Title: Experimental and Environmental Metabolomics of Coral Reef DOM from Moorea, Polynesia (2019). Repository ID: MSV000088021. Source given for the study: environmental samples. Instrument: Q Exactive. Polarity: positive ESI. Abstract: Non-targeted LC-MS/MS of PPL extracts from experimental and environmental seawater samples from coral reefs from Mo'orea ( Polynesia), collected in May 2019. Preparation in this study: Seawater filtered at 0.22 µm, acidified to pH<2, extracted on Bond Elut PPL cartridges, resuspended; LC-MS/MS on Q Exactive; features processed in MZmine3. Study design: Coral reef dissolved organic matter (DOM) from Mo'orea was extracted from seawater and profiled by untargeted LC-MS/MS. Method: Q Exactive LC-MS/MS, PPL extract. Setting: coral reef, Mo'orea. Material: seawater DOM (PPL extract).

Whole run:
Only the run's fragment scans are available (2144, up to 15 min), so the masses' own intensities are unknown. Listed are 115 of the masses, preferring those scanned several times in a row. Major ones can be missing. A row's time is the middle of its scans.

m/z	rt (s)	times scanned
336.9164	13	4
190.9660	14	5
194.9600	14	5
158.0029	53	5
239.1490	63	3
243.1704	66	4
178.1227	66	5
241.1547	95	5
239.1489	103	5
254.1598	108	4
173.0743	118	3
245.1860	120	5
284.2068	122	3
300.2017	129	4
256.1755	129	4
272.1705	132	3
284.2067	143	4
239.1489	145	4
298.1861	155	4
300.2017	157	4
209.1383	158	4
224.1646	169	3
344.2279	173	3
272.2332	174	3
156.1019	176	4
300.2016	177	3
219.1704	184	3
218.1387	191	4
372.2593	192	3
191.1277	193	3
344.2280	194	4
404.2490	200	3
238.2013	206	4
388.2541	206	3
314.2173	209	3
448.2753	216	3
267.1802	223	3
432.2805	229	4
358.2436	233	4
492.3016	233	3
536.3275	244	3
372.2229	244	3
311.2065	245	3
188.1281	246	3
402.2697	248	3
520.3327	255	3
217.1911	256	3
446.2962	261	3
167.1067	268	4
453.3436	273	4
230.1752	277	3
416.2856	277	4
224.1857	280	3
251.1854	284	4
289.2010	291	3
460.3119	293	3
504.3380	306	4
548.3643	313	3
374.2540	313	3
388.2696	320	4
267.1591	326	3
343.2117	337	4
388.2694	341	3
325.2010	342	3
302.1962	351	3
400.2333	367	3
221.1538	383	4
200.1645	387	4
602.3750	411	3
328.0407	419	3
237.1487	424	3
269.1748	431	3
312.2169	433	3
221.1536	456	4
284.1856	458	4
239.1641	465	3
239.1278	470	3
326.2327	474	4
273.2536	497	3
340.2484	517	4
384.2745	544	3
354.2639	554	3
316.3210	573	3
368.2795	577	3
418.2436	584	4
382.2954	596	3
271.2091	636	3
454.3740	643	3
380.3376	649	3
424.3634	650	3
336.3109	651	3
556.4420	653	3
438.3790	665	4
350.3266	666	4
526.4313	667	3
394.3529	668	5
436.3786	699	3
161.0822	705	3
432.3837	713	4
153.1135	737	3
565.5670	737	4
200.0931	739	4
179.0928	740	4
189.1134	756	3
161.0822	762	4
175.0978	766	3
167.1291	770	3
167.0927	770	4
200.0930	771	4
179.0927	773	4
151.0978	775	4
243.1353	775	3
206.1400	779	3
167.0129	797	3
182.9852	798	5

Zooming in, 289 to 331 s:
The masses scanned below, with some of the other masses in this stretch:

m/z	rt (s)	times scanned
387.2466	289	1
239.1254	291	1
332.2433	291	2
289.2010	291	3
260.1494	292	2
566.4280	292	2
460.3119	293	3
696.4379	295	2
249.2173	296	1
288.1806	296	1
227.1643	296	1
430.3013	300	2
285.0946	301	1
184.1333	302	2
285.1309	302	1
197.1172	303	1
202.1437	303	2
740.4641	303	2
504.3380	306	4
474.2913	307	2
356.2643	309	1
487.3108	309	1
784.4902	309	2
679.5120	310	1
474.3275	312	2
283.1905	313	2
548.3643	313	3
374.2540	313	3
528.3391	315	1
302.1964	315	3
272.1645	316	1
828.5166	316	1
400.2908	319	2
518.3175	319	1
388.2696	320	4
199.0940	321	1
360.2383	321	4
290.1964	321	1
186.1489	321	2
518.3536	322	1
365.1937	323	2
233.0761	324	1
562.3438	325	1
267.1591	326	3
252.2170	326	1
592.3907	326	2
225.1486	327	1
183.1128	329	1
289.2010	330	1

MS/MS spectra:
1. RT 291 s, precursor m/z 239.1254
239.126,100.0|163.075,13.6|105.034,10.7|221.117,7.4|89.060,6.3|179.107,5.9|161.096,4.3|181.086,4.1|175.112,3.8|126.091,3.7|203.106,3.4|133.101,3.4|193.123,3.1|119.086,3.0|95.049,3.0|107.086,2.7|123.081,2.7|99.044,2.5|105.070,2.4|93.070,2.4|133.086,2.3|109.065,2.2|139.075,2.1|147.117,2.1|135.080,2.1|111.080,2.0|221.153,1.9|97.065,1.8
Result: Ion formula C11H20NaO4+; adduct and structure open. This ion alone may not settle the call.
Annotated peaks: 89.060 C4H9O2+ | 93.070 C7H9+ | 95.049 C6H7O+ | 97.065 C6H9O+ | 99.044 C5H7O2+ | 105.034 C7H5O+ | 105.070 C8H9+ | 107.086 C8H11+ | 109.065 C7H9O+ | 111.080 C7H11O+ | 119.086 C9H11+ | 123.081 C8H11O+ | 133.086 C6H13O3+ | 133.101 C10H13+ | 135.080 C9H11O+ | 139.075 C8H11O2+ | 147.117 C11H15+ | 161.096 C11H13O+ | 179.107 C11H15O2+ | 239.126 C11H20NaO4+ precursor

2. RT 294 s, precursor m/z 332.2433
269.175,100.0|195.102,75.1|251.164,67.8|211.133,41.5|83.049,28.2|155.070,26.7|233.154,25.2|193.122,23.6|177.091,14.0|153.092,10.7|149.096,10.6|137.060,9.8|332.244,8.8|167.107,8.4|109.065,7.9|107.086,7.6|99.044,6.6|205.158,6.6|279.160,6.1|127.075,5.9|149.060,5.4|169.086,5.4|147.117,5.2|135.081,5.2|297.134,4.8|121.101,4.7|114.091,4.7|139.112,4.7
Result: Likely formula C17H30O5 ([M+NH4]+, ion C17H34NO5+).
Annotated peaks: 83.049 C5H7O+ | 99.044 C5H7O2+ | 107.086 C8H11+ | 109.065 C7H9O+ | 121.101 C9H13+ | 127.075 C7H11O2+ | 135.081 C9H11O+ | 137.060 C8H9O2+ | 139.112 C9H15O+ | 147.117 C11H15+ | 149.060 C9H9O2+ | 149.096 C10H13O+ | 153.092 C9H13O2+ | 155.070 C8H11O3+ | 167.107 C10H15O2+ | 169.086 C9H13O3+ | 177.091 C11H13O2+ | 205.158 C14H21O+ | 233.154 C15H21O2+ | 251.164 C15H23O3+ | 269.175 C15H25O4+ | 332.244 C17H34NO5+ precursor

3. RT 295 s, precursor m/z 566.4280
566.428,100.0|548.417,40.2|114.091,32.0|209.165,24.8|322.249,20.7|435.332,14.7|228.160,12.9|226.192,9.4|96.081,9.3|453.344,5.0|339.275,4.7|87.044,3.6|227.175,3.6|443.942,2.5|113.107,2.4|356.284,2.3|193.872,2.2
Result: Tentatively O=C1CCCCCNC(=O)CCCCCNC(=O)CCCCCNC(=O)CCCCCNC(=O)CCCCCN1 (C30H55N5O5, [M+H]+).
Annotated peaks: 87.044 C4H7O2+ | 96.081 C6H10N+ | 113.107 C6H13N2+ | 114.091 C6H12NO+ | 209.165 C12H21N2O+ | 226.192 C12H24N3O+ | 228.160 C12H22NO3+ | 322.249 C18H32N3O2+ | 339.275 C18H35N4O2+ | 435.332 C24H43N4O3+ | 453.344 C24H45N4O4+ | 548.417 C30H54N5O4+ loss of H2O | 566.428 C30H56N5O5+ precursor
Structure candidates for C30H55N5O5 [M+H]+, most likely first: O=C1CCCCCNC(=O)CCCCCNC(=O)CCCCCNC(=O)CCCCCNC(=O)CCCCCN1 0.58 | not listed 0.42

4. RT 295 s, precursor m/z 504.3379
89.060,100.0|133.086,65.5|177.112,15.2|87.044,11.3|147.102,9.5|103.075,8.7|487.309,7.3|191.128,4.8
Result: [M+NH4]+ of C22H46O11; a weak lead is OCCOCCOCCOCCOCCCCOCCOCCOCCOCCOCCO or something close to it. Class: Organooxygen compounds.
Annotated peaks: 87.044 C4H7O2+ | 89.060 C4H9O2+ | 103.075 C5H11O2+ | 133.086 C6H13O3+ | 147.102 C7H15O3+ | 177.112 C8H17O4+ | 191.128 C9H19O4+

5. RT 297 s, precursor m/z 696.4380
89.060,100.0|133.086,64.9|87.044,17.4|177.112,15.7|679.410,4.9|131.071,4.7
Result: [M+NH4]+ of C30H62O16, probably HO-PEG15-OH, OCCOCCOCCOCCOCCOCCOCCOCCOCCOCCOCCOCCOCCOCCOCCO. Class: Organooxygen compounds.
Annotated peaks: 87.044 C4H7O2+ | 89.060 C4H9O2+ (piece *CCOCCO) | 131.071 C6H11O3+ | 133.086 C6H13O3+ (piece *CCOCCOCCO) | 177.112 C8H17O4+ (piece *CCOCCOCCOCCO) | 679.410 C30H63O16+ loss of NH3
Structure candidates for C30H62O16 [M+NH4]+, most likely first: HO-PEG15-OH, OCCOCCOCCOCCOCCOCCOCCOCCOCCOCCOCCOCCOCCOCCOCCO 0.89 | not listed 0.11

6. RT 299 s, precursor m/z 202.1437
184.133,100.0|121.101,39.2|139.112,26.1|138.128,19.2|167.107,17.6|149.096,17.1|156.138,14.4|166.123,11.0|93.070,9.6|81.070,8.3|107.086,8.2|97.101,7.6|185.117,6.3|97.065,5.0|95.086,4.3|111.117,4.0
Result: Tentatively 10-amino-10-oxodecanoic acid, NC(=O)CCCCCCCCC(=O)O (C10H19NO3, [M+H]+). Class: Fatty Acyls.
Annotated peaks: 81.070 C6H9+ | 93.070 C7H9+ | 95.086 C7H11+ | 97.065 C6H9O+ | 97.101 C7H13+ | 107.086 C8H11+ | 111.117 C8H15+ loss of C2H5NO3 | 121.101 C9H13+ | 138.128 C9H16N+ loss of CH2O2 + H2O | 139.112 C9H15O+ loss of CH5NO2 | 149.096 C10H13O+ loss of 2 H2O + NH3 | 156.138 C9H18NO+ loss of CH2O2 | 166.123 C10H16NO+ loss of 2 H2O | 167.107 C10H15O2+ loss of H2O + NH3 | 184.133 C10H18NO2+ loss of H2O | 185.117 C10H17O3+ loss of NH3
Structure candidates for C10H19NO3 [M+H]+, most likely first: 10-amino-10-oxodecanoic acid, NC(=O)CCCCCCCCC(=O)O 0.62 | 8-amino-3,6-dimethyl-8-oxooctanoic acid, CC(CCC(C)CC(=O)O)CC(N)=O 0.08 | not listed 0.30

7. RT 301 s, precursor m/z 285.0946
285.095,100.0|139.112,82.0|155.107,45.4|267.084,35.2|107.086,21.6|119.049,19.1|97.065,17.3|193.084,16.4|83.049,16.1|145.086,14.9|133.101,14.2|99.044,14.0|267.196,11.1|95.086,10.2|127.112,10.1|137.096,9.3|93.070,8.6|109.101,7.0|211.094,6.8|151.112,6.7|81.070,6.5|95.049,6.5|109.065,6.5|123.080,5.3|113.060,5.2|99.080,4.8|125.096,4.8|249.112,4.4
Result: Likely formula C11H18O7 ([M+Na]+, ion C11H18NaO7+). This ion alone may not settle the call.
Annotated peaks: 81.070 C6H9+ | 83.049 C5H7O+ | 93.070 C7H9+ | 95.049 C6H7O+ | 95.086 C7H11+ | 97.065 C6H9O+ | 99.044 C5H7O2+ | 99.080 C6H11O+ | 107.086 C8H11+ | 109.065 C7H9O+ | 109.101 C8H13+ | 113.060 C6H9O2+ | 119.049 C8H7O+ | 123.080 C8H11O+ | 125.096 C8H13O+ | 127.112 C8H15O+ | 133.101 C10H13+ | 137.096 C9H13O+ | 139.112 C9H15O+ | 145.086 C7H13O3+ | 155.107 C9H15O2+ | 193.084 C9H14NaO3+ loss of C2H4O4 | 211.094 C9H16NaO4+ loss of C2H2O3 | 267.084 C11H16NaO6+ loss of H2O | 285.095 C11H18NaO7+ precursor

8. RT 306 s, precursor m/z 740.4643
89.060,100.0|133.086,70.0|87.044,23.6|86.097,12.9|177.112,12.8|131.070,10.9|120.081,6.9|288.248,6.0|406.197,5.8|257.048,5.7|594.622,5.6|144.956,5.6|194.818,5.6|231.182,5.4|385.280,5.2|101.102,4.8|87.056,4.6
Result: [M+NH4]+ of C32H66O17, probably HO-PEG16-OH, OCCOCCOCCOCCOCCOCCOCCOCCOCCOCCOCCOCCOCCOCCOCCOCCO. Class: Organooxygen compounds.
Annotated peaks: 87.044 C4H7O2+ | 89.060 C4H9O2+ (piece *CCOCCO) | 131.070 C6H11O3+ | 133.086 C6H13O3+ (piece *CCOCCOCCO) | 177.112 C8H17O4+ (piece *CCOCCOCCOCCO)
Structure candidates for C32H66O17 [M+NH4]+, most likely first: HO-PEG16-OH, OCCOCCOCCOCCOCCOCCOCCOCCOCCOCCOCCOCCOCCOCCOCCOCCO 0.81 | not listed 0.19

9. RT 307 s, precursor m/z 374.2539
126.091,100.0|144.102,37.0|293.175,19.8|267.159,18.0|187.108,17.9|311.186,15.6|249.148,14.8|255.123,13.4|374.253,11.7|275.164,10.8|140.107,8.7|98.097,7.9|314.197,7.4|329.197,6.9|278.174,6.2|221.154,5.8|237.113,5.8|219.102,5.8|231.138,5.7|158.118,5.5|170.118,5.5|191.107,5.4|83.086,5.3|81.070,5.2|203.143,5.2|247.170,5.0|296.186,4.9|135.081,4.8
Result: Tentative composition C19H36NO6+.
Annotated peaks: 81.070 C6H9+ | 83.086 C6H11+ | 98.097 C6H12N+ | 126.091 C7H12NO+ | 135.081 C9H11O+ | 140.107 C8H14NO+ | 144.102 C7H14NO2+ | 158.118 C8H16NO2+ | 170.118 C9H16NO2+ | 191.107 C12H15O2+ | 203.143 C14H19O+ | 247.170 C16H23O2+ | 275.164 C17H23O3+ | 293.175 C17H25O4+ | 296.186 C16H26NO4+ | 311.186 C17H27O5+ | 314.197 C16H28NO5+ loss of C3H8O | 329.197 C17H29O6+ loss of C2H7N | 374.253 C19H36NO6+ precursor

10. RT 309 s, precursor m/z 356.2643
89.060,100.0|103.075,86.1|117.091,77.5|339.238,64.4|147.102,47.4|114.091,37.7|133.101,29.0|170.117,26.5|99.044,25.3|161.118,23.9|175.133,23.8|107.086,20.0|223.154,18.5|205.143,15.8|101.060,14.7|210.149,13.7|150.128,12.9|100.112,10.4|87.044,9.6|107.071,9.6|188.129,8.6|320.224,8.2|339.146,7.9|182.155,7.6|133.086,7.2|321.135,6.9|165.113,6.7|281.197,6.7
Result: Ion formula C16H38NO7+; adduct and structure open. Class: Organooxygen compounds.
Annotated peaks: 87.044 C4H7O2+ | 89.060 C4H9O2+ | 99.044 C5H7O2+ | 101.060 C5H9O2+ | 103.075 C5H11O2+ | 107.071 C4H11O3+ | 107.086 C8H11+ | 117.091 C6H13O2+ | 133.086 C6H13O3+ | 133.101 C10H13+ | 147.102 C7H15O3+ | 150.128 C10H16N+ | 161.118 C8H17O3+ | 165.113 C7H17O4+ | 170.117 C9H16NO2+ | 175.133 C9H19O3+ | 188.129 C9H18NO3+ | 223.154 C10H23O5+ | 281.197 C13H29O6+ loss of C3H9NO | 339.238 C16H35O7+ loss of NH3

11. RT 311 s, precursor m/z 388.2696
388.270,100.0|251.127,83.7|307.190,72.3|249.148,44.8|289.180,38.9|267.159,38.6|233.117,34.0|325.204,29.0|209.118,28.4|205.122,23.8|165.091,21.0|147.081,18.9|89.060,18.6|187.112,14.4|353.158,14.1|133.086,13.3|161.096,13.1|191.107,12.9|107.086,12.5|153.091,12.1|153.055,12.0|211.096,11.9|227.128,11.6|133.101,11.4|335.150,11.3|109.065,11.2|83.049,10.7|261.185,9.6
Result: Tentative composition C20H38NO6+.
Annotated peaks: 83.049 C5H7O+ | 89.060 C4H9O2+ | 107.086 C8H11+ | 109.065 C7H9O+ | 133.086 C6H13O3+ | 133.101 C10H13+ | 147.081 C10H11O+ | 153.055 C8H9O3+ | 153.091 C9H13O2+ | 161.096 C11H13O+ | 165.091 C10H13O2+ | 187.112 C13H15O+ | 191.107 C12H15O2+ | 205.122 C13H17O2+ | 209.118 C12H17O3+ | 227.128 C12H19O4+ | 261.185 C17H25O2+ | 289.180 C18H25O3+ | 307.190 C18H27O4+ | 388.270 C20H38NO6+ precursor

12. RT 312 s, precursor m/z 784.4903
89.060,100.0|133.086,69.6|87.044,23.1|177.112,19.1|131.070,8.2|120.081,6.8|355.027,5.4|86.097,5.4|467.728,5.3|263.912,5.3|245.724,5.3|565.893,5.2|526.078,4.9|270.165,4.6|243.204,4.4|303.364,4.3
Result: [M+NH4]+ of C34H70O18, probably HO-PEG17-OH, OCCOCCOCCOCCOCCOCCOCCOCCOCCOCCOCCOCCOCCOCCOCCOCCOCCO. Class: Organooxygen compounds.
Annotated peaks: 87.044 C4H7O2+ | 89.060 C4H9O2+ (piece *CCOCCO) | 131.070 C6H11O3+ | 133.086 C6H13O3+ (piece *CCOCCOCCO) | 177.112 C8H17O4+ (piece *CCOCCOCCOCCO)
Structure candidates for C34H70O18 [M+NH4]+, most likely first: HO-PEG17-OH, OCCOCCOCCOCCOCCOCCOCCOCCOCCOCCOCCOCCOCCOCCOCCOCCOCCO 0.85 | not listed 0.15

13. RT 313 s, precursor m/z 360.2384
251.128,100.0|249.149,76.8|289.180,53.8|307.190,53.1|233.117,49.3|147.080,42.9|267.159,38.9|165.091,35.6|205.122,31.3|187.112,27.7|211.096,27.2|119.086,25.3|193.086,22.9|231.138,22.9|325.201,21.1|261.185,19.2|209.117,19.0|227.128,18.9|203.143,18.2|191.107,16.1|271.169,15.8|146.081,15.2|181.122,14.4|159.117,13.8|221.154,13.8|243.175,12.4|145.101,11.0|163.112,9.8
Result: Likely formula C18H30O6 ([M+NH4]+, ion C18H34NO6+).
Annotated peaks: 119.086 C9H11+ | 145.101 C11H13+ | 147.080 C10H11O+ | 159.117 C12H15+ | 163.112 C11H15O+ | 165.091 C10H13O2+ | 181.122 C11H17O2+ | 187.112 C13H15O+ | 191.107 C12H15O2+ | 193.086 C11H13O3+ | 227.128 C12H19O4+ | 231.138 C15H19O2+ | 243.175 C17H23O+ | 249.149 C15H21O3+ | 261.185 C17H25O2+ | 267.159 C15H23O4+ | 271.169 C18H23O2+ | 289.180 C18H25O3+ | 307.190 C18H27O4+ loss of 2 H2O + NH3 | 325.201 C18H29O5+ loss of H2O + NH3

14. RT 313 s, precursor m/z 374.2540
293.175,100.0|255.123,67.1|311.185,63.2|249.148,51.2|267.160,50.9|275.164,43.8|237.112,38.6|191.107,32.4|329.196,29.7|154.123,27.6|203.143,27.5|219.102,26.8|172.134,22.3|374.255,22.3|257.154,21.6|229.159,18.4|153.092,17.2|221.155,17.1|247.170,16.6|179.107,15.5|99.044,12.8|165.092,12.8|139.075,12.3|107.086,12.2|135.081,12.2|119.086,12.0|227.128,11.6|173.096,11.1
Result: Reads as calcium adduct ion (CaC14H39N4O3Na+).

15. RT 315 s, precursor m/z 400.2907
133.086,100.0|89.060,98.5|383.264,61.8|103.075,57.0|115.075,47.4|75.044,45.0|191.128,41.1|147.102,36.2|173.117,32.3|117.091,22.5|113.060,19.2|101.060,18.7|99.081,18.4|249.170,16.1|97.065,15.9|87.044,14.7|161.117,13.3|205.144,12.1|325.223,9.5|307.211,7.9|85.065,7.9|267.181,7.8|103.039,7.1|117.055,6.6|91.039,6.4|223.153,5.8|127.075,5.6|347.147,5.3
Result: Likely formula C18H38O8 ([M+NH4]+, ion C18H42NO8+). Class: Organooxygen compounds.
Annotated peaks: 75.044 C3H7O2+ | 85.065 C5H9O+ | 87.044 C4H7O2+ | 89.060 C4H9O2+ | 91.039 C3H7O3+ | 97.065 C6H9O+ | 99.081 C6H11O+ | 101.060 C5H9O2+ | 103.039 C4H7O3+ | 103.075 C5H11O2+ | 113.060 C6H9O2+ | 115.075 C6H11O2+ | 117.055 C5H9O3+ | 117.091 C6H13O2+ | 127.075 C7H11O2+ | 133.086 C6H13O3+ | 147.102 C7H15O3+ | 161.117 C8H17O3+ | 173.117 C9H17O3+ | 191.128 C9H19O4+ | 205.144 C10H21O4+ | 223.153 C10H23O5+ | 307.211 C15H31O6+ | 325.223 C15H33O7+ loss of C3H9NO | 383.264 C18H39O8+ loss of NH3

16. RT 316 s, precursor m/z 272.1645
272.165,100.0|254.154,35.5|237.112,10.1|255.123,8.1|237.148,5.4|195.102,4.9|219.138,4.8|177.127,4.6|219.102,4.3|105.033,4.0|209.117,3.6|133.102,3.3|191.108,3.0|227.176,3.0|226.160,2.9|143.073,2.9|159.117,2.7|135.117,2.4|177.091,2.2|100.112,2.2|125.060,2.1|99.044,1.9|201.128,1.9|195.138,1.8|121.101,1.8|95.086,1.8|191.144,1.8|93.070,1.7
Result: Ion formula C17H22NO2+; adduct and structure open.
Annotated peaks: 93.070 C7H9+ | 95.086 C7H11+ | 99.044 C5H7O2+ | 100.112 C6H14N+ | 105.033 C7H5O+ | 121.101 C9H13+ | 125.060 C7H9O2+ | 133.102 C10H13+ | 135.117 C10H15+ | 159.117 C12H15+ | 177.091 C11H13O2+ loss of C6H9N | 177.127 C12H17O+ loss of C5H5NO | 191.108 C12H15O2+ loss of C5H7N | 191.144 C13H19O+ loss of C4H3NO | 195.138 C12H19O2+ loss of C5H3N | 201.128 C14H17O+ loss of C3H5NO | 219.138 C14H19O2+ loss of C3H3N | 226.160 C16H20N+ loss of CH2O2 | 254.154 C17H20NO+ loss of H2O | 272.165 C17H22NO2+ precursor

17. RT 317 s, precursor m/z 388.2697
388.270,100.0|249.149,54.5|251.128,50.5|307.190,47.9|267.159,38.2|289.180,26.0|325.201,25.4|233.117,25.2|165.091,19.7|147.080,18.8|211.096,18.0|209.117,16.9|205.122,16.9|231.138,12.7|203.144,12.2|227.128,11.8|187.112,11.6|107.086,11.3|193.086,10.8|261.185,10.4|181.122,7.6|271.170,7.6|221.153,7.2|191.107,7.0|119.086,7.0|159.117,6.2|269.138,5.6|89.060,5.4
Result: Tentative composition C20H38NO6+.
Annotated peaks: 89.060 C4H9O2+ | 107.086 C8H11+ | 119.086 C9H11+ | 147.080 C10H11O+ | 159.117 C12H15+ | 165.091 C10H13O2+ | 181.122 C11H17O2+ | 187.112 C13H15O+ | 191.107 C12H15O2+ | 193.086 C11H13O3+ | 203.144 C14H19O+ | 205.122 C13H17O2+ | 209.117 C12H17O3+ | 211.096 C11H15O4+ | 227.128 C12H19O4+ | 261.185 C17H25O2+ | 271.170 C18H23O2+ | 289.180 C18H25O3+ | 307.190 C18H27O4+ | 325.201 C18H29O5+ | 388.270 C20H38NO6+ precursor

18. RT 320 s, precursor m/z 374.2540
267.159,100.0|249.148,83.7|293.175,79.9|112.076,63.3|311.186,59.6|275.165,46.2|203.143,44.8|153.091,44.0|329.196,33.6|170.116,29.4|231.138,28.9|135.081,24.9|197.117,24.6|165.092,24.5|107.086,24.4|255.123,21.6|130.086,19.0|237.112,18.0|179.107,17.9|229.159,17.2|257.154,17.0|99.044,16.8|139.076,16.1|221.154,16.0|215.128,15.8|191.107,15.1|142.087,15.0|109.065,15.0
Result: Reads as calcium adduct ion (CaC14H39N4O3Na+).

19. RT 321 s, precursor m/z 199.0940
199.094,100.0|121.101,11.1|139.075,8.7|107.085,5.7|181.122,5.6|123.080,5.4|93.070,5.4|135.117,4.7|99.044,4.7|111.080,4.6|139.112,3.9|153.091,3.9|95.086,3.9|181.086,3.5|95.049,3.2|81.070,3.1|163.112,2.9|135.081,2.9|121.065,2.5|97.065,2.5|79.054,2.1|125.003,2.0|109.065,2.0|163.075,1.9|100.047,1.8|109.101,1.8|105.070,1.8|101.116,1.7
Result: Tentative composition C8H16NaO4+.
Annotated peaks: 79.054 C6H7+ | 81.070 C6H9+ | 93.070 C7H9+ | 95.049 C6H7O+ | 95.086 C7H11+ | 97.065 C6H9O+ | 99.044 C5H7O2+ | 105.070 C8H9+ | 107.085 C8H11+ | 109.065 C7H9O+ | 111.080 C7H11O+ | 121.065 C8H9O+ | 123.080 C8H11O+ | 139.075 C8H11O2+ | 199.094 C8H16NaO4+ precursor

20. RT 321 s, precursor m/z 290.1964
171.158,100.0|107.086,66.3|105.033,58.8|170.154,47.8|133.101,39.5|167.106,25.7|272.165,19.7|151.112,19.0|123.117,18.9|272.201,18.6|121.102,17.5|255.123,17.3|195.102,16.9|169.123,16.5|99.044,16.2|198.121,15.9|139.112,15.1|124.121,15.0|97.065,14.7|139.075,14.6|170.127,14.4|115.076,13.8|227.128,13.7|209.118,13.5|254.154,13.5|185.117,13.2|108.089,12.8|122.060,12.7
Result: Tentative composition C14H28NO5+. A better scan would help confirm this.
Annotated peaks: 97.065 C6H9O+ | 99.044 C5H7O2+ | 105.033 C7H5O+ | 107.086 C8H11+ | 115.076 C6H11O2+ | 121.102 C9H13+ | 123.117 C9H15+ | 133.101 C10H13+ | 139.075 C8H11O2+ | 139.112 C9H15O+ | 151.112 C10H15O+ | 169.123 C10H17O2+ | 170.154 C10H20NO+ | 185.117 C10H17O3+ | 195.102 C11H15O3+ | 209.118 C12H17O3+ | 227.128 C12H19O4+

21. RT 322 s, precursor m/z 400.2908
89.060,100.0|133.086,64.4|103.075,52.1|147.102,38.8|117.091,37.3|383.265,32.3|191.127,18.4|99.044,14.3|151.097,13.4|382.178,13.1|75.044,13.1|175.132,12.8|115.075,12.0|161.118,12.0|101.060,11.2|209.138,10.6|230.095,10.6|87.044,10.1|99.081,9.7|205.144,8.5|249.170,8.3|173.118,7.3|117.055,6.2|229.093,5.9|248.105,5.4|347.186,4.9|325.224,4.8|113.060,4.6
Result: Likely formula C18H38O8 ([M+NH4]+, ion C18H42NO8+).
Annotated peaks: 75.044 C3H7O2+ | 87.044 C4H7O2+ | 89.060 C4H9O2+ | 99.044 C5H7O2+ | 99.081 C6H11O+ | 101.060 C5H9O2+ | 103.075 C5H11O2+ | 113.060 C6H9O2+ | 115.075 C6H11O2+ | 117.055 C5H9O3+ | 117.091 C6H13O2+ | 133.086 C6H13O3+ | 147.102 C7H15O3+ | 151.097 C6H15O4+ | 161.118 C8H17O3+ | 173.118 C9H17O3+ | 175.132 C9H19O3+ | 191.127 C9H19O4+ | 205.144 C10H21O4+ | 209.138 C9H21O5+ | 229.093 C7H17O8+ | 383.265 C18H39O8+ loss of NH3

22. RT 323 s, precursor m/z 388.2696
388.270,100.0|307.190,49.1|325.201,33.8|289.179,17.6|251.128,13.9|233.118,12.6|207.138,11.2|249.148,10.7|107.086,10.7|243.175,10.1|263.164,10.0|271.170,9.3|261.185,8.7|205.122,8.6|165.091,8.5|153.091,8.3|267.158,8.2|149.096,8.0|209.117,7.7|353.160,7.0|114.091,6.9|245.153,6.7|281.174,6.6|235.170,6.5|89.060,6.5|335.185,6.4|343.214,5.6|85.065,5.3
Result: Tentative composition C20H38NO6+.
Annotated peaks: 85.065 C5H9O+ | 89.060 C4H9O2+ | 107.086 C8H11+ | 149.096 C10H13O+ | 153.091 C9H13O2+ | 165.091 C10H13O2+ | 205.122 C13H17O2+ | 207.138 C13H19O2+ | 209.117 C12H17O3+ | 243.175 C17H23O+ | 261.185 C17H25O2+ | 271.170 C18H23O2+ | 289.179 C18H25O3+ | 307.190 C18H27O4+ | 325.201 C18H29O5+ | 388.270 C20H38NO6+ precursor

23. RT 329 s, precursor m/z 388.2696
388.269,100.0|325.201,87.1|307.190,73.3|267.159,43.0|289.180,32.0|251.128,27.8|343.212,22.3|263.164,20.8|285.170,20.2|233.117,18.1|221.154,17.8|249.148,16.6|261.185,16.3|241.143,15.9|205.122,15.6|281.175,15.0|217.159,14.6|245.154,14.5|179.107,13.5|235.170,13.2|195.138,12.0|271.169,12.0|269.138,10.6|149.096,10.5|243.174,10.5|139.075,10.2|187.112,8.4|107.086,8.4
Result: Tentative composition C20H38NO6+.
Annotated peaks: 107.086 C8H11+ | 139.075 C8H11O2+ | 149.096 C10H13O+ | 179.107 C11H15O2+ | 187.112 C13H15O+ | 195.138 C12H19O2+ | 205.122 C13H17O2+ | 241.143 C13H21O4+ | 243.174 C17H23O+ | 261.185 C17H25O2+ | 271.169 C18H23O2+ | 285.170 C15H25O5+ | 289.180 C18H25O3+ | 307.190 C18H27O4+ | 325.201 C18H29O5+ | 343.212 C18H31O6+ loss of C2H7N | 388.269 C20H38NO6+ precursor

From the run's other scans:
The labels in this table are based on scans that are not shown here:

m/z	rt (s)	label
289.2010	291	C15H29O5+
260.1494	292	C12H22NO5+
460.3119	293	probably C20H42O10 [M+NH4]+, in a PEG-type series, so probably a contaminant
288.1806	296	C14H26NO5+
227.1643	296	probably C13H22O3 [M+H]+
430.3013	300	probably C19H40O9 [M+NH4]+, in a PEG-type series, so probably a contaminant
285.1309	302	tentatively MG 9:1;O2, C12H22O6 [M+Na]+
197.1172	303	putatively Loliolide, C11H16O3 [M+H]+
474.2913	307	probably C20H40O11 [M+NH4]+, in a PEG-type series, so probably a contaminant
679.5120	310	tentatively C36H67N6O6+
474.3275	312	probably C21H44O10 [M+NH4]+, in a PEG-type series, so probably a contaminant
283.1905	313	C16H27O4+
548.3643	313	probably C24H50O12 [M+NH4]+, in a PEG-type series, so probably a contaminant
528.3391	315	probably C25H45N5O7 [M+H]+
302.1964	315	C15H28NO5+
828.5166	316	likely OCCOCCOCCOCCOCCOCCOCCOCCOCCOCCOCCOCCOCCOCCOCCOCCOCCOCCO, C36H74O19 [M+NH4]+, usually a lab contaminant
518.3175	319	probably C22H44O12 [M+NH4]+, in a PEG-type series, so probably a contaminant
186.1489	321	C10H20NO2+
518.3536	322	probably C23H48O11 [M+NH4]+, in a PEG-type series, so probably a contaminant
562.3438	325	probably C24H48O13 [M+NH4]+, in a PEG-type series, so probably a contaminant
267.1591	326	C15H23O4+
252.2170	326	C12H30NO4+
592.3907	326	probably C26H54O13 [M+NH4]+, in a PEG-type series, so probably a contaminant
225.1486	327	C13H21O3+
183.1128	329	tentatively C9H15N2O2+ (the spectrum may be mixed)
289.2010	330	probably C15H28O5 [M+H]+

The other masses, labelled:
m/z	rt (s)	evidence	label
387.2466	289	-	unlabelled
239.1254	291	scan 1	probably C11H20NaO4+
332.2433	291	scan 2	probably C17H30O5 [M+NH4]+
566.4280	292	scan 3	tentatively O=C1CCCCCNC(=O)CCCCCNC(=O)CCCCCNC(=O)CCCCCNC(=O)CCCCCN1, C30H55N5O5 [M+H]+, usually a lab contaminant
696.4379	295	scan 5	likely HO-PEG15-OH, C30H62O16 [M+NH4]+, usually a lab contaminant
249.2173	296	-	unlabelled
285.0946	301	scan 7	probably C11H18O7 [M+Na]+
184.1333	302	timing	probably [M+H-H2O]+ of the molecule that gives 202.1437 (tentatively 10-amino-10-oxodecanoic acid)
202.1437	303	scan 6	tentatively 10-amino-10-oxodecanoic acid, C10H19NO3 [M+H]+
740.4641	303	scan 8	likely HO-PEG16-OH, C32H66O17 [M+NH4]+, usually a lab contaminant
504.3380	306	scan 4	tentatively OCCOCCOCCOCCOCCCCOCCOCCOCCOCCOCCO or an isomer, C22H46O11 [M+NH4]+, usually a lab contaminant
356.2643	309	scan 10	C16H38NO7+
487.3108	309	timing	probably [M+H]+ of the molecule that gives 504.3380 (tentatively OCCOCCOCCOCCOCCCCOCCOCCOCCOCCOCCO or an isomer), usually a lab contaminant
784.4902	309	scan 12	likely HO-PEG17-OH, C34H70O18 [M+NH4]+, usually a lab contaminant
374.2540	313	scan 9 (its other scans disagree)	tentatively C19H36NO6+
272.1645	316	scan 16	C17H22NO2+
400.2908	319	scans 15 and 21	probably C18H38O8 [M+NH4]+
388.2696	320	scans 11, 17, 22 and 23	tentatively C20H38NO6+
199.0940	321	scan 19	tentatively C8H16NaO4+
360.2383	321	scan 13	probably C18H30O6 [M+NH4]+
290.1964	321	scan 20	tentatively C14H28NO5+
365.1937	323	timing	probably [M+Na]+ of the molecule that gives 360.2383 (C18H30O6)
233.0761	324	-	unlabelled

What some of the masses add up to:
- At 303 s, 2 masses probably come from one molecule, tentatively 10-amino-10-oxodecanoic acid (C10H19NO3): 202.1437 [M+H]+ and 184.1333 [M+H-H2O]+.
- At 306 s, 2 masses probably come from one molecule, tentatively OCCOCCOCCOCCOCCCCOCCOCCOCCOCCOCCO or an isomer (C22H46O11), usually a lab contaminant: 504.3380 [M+NH4]+ and 487.3108 [M+H]+.
- At 321 s, 2 masses probably come from one molecule, C18H30O6: 360.2383 [M+NH4]+ and 365.1937 [M+Na]+.